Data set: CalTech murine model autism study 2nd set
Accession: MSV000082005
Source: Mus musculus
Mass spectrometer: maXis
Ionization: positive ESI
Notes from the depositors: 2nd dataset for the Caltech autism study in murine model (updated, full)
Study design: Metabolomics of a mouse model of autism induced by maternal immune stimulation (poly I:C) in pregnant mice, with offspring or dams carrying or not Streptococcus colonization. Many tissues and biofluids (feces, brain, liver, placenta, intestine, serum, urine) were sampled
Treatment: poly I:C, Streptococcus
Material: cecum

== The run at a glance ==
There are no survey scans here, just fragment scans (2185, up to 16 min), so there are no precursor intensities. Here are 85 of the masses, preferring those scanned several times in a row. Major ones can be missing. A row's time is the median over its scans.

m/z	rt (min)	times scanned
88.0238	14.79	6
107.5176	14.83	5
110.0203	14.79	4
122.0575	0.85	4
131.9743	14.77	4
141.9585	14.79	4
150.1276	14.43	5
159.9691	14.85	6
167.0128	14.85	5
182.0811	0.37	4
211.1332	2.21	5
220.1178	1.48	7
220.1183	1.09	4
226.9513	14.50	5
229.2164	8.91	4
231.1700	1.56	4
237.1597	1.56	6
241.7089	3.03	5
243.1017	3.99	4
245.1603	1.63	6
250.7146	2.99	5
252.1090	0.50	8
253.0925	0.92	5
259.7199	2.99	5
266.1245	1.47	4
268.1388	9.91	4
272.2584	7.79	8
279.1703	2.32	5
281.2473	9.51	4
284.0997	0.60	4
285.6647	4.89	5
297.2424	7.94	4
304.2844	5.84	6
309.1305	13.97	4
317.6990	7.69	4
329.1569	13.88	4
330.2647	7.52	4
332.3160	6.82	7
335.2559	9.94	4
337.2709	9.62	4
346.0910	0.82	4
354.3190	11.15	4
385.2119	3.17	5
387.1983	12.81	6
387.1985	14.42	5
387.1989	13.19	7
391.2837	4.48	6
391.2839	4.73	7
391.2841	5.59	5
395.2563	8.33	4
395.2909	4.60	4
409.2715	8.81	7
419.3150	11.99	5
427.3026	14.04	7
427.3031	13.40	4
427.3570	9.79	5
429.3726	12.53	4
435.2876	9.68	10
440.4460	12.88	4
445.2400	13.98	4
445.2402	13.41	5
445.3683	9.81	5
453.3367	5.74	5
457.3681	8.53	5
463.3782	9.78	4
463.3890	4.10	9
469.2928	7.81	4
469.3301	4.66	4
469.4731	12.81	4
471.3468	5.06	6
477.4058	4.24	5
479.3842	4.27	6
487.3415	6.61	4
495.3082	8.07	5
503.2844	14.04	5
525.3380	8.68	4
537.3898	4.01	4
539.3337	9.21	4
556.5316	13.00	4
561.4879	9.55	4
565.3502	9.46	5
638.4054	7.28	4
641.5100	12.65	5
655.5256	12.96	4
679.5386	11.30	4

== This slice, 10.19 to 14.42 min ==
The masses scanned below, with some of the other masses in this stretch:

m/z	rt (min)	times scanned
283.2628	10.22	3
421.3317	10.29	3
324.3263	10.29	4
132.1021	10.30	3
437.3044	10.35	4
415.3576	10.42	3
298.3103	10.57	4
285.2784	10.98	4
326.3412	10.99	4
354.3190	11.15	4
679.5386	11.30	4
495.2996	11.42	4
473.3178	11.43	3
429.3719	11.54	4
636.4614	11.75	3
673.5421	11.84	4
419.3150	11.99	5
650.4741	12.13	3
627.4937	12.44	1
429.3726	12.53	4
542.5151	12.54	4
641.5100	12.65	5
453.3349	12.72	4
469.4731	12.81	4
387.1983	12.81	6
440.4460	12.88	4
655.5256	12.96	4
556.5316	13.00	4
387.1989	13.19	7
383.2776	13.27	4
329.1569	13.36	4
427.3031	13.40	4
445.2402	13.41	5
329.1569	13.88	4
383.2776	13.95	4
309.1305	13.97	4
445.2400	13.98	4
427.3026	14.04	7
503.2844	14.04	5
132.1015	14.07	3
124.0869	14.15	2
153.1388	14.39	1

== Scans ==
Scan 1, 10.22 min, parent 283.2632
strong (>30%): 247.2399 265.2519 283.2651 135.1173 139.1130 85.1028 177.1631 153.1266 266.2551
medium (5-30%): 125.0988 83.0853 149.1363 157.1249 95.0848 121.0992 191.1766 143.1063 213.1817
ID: Precursor loses H2O to 265.2519. Peaks explained: 265.2519 C18H33O+, 153.1266 C10H17O+, 139.1130 C9H15O+, 135.1173 C10H15+, 95.0848 C7H11+, 83.0853 C6H11+. Ion formula C18H35O2+; adduct and structure open.

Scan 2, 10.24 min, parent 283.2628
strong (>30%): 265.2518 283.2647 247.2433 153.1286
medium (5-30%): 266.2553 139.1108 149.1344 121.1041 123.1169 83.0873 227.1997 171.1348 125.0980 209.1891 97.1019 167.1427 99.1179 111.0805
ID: Assigned ions: 265.2518 C18H33O+, 247.2433 C18H31+, 227.1997 C14H27O2+, 153.1286 C10H17O+, 139.1108 C9H15O+, 123.1169 C9H15+. Ion formula C18H35O2+; adduct and structure open.

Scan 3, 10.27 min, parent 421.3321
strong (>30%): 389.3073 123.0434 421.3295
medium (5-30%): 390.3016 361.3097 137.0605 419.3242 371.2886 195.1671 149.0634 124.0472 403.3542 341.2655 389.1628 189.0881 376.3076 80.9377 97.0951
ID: Fragment formulas: 389.3073 C25H41O3+, 361.3097 C24H41O2+, 137.0605 C8H9O2+, 123.0434 C7H7O2+. Ion formula C26H45O4+; adduct and structure open.

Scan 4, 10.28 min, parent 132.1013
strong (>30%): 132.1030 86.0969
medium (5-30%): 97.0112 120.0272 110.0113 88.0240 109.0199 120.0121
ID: Likely formula C6H13NO2 ([M+H]+, ion C6H14NO2+). Likely class: Carboxylic acids and derivatives.
Ranked candidates for C6H13NO2 [M+H]+: Leucine, CC(C)CC(N)C(=O)O: 0.50; Isoleucine, CCC(C)C(N)C(=O)O: 0.07; not listed: 0.43

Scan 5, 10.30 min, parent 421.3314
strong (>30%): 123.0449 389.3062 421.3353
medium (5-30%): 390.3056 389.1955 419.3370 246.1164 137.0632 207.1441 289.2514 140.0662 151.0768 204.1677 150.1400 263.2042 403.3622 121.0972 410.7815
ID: Assigned ions: 389.3062 C25H41O3+, 123.0449 C7H7O2+. Ion formula C26H45O4+; adduct and structure open.

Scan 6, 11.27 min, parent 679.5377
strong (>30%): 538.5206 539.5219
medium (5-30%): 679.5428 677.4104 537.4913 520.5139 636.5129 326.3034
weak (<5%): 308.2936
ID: Precursor loses C2H8NO4P to 538.5206. Tentatively the lipid PE-Cer 34:0;O3 (C36H75N2O7P, [M+H]+).

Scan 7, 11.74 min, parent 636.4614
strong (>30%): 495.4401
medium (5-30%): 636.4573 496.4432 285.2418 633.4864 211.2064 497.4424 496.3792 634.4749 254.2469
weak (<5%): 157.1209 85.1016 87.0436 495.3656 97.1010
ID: Peaks explained: 496.3792 C25H55NO6P+, 495.4401 C31H59O4+, 285.2418 C17H33O3+, 211.2064 C14H27O+. [M+H]+ of PE 28:0, C33H66NO8P (rule-based lipid annotation). Only the total of carbons and double bonds is known.

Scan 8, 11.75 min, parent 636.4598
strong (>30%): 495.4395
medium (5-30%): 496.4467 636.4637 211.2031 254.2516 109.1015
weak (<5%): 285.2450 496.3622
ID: Fragments: 495.4395 C31H59O4+, 109.1015 C8H13+. Level 3: PE 28:0 | C33H66NO8P | [M+H]+.

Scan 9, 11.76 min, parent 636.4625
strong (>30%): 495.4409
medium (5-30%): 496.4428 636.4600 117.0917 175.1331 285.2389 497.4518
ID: Fragments are those of a phosphatidylethanolamine. Mass fits PE 28:0, C33H66NO8P, as [M+H]+.

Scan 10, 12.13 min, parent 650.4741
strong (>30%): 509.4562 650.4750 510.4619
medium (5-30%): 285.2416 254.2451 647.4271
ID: Assigned product ions: 509.4562 C32H61O4+, 285.2416 C17H33O3+. [M+H]+ of PE 29:0, C34H68NO8P (rule-based lipid annotation).

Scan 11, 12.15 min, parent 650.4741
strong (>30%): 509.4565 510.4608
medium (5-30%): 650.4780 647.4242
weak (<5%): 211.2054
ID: Fragments: 509.4565 C32H61O4+, 211.2054 C14H27O+. [M+H]+ of PE 29:0, C34H68NO8P (rule-based lipid annotation). Only the total of carbons and double bonds is known.

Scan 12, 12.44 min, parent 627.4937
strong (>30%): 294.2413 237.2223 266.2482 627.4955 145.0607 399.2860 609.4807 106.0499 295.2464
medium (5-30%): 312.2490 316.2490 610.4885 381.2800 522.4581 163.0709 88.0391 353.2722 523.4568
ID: Fragments: 294.2413 C18H32NO2+, 266.2482 C17H32NO+, 237.2223 C16H29O+. Likely formula C35H66N2O7 ([M+H]+, ion C35H67N2O7+). Likely class: Carboxylic acids and derivatives.
Ranked candidates for C35H66N2O7 [M+H]+: NAGlySer 14:0/16:0, CCCCCCCCCCCCCC(=O)OC(CCCCCCCC)CCCCCCC(=O)NCC(=O)NC(CO)C(=O)O: 0.08; CCCCCCCCCCCCCC(=O)OC(CCCCCCCCCCCCC)CC(=O)NCC(=O)NC(CO)C(=O)O (in silico): 0.04; CC(C)CCCCCCCCCCC(=O)OC(CCCCCCCCCCC(C)C)CC(=O)NCC(=O)NC(CO)C(=O)O (in silico): 0.04; not listed: 0.84

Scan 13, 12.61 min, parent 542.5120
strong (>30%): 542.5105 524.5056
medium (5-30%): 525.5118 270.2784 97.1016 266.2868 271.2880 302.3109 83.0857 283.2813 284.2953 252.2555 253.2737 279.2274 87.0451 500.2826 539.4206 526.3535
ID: Ion formula C33H68NO4+; adduct and structure open. A better scan would help confirm this.

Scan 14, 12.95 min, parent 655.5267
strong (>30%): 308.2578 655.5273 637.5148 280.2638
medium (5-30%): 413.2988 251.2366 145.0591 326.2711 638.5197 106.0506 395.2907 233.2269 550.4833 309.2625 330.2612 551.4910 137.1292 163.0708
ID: Peaks explained: 637.5148 C37H69N2O6+, 413.2988 C22H41N2O5+, 326.2711 C19H36NO3+, 308.2578 C19H34NO2+, 280.2638 C18H34NO+, 251.2366 C17H31O+. Likely formula C37H70N2O7 ([M+H]+, ion C37H71N2O7+). Likely class: Carboxylic acids and derivatives.
Ranked candidates for C37H70N2O7 [M+H]+: CC(C)CCCCCCCCCCCC(=O)OC(CCCCCCCCCCCC(C)C)CC(=O)NCC(=O)NC(CO)C(=O)O: 0.49; NAGlySer 15:0/17:0, CCCCCCCCCCCCCCC(=O)OC(CCCCCCCC)CCCCCCCC(=O)NCC(=O)NC(CO)C(=O)O: 0.05; not listed: 0.46

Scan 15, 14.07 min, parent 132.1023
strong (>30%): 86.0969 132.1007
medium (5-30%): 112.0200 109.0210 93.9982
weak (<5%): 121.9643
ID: Likely formula C6H13NO2 ([M+H]+, ion C6H14NO2+). Likely class: Carboxylic acids and derivatives.

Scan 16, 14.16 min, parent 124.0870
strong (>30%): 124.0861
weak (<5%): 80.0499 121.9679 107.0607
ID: Peaks explained: 107.0607 C6H7N2+, 80.0499 C5H6N+. Likely formula C6H9N3 ([M+H]+, ion C6H10N3+).
Ranked candidates for C6H9N3 [M+H]+: benzene-1,2,4-triamine, Nc1ccc(N)c(N)c1: 0.37; benzene-1,2,3-triamine, Nc1cccc(N)c1N: 0.09; not listed: 0.54

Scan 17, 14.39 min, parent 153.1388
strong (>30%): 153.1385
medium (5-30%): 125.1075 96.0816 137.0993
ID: Ion formula C9H17N2+; adduct and structure open. Likely class: Azepanes.

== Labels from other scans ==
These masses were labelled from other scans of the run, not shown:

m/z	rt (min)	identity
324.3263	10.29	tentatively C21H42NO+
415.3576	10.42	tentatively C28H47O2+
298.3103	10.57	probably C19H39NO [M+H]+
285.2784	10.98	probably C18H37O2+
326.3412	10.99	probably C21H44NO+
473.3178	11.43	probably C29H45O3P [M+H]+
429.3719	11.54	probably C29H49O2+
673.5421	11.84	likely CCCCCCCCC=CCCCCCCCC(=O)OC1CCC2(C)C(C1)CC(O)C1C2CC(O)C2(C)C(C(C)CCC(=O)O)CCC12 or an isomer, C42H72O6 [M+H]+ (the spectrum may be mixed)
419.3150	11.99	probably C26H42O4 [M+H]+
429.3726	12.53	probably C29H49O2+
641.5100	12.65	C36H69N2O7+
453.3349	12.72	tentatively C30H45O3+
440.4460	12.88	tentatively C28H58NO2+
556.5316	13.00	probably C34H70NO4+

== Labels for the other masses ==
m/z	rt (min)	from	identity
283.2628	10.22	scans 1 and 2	probably C18H35O2+
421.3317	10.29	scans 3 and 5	C26H45O4+
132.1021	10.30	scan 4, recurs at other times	probably C6H13NO2 [M+H]+ (perhaps background, or a peak's tail)
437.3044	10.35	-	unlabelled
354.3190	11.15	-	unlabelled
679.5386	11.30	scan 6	tentatively PE-Cer 34:0;O3, C36H75N2O7P [M+H]+
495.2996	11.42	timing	probably [M+Na]+ of the molecule that gives 473.3178 (C29H45O3P)
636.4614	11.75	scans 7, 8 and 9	PE 28:0, C33H66NO8P [M+H]+
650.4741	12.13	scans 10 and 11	PE 29:0, C34H68NO8P [M+H]+
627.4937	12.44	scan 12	probably C35H66N2O7 [M+H]+
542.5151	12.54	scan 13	probably C33H68NO4+
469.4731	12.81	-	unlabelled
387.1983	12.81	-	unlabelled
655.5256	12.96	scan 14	probably C37H70N2O7 [M+H]+
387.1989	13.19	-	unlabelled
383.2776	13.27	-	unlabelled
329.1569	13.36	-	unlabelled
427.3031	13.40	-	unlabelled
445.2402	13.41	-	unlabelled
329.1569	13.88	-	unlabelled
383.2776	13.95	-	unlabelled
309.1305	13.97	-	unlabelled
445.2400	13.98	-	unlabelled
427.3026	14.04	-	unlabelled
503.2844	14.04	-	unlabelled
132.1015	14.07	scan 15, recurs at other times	probably C6H13NO2 [M+H]+ (perhaps background, or a peak's tail)
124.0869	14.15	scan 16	probably C6H9N3 [M+H]+
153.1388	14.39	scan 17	C9H17N2+

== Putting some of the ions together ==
- At 11.43 min, 2 masses probably come from one molecule, C29H45O3P: 473.3178 [M+H]+ and 495.2996 [M+Na]+.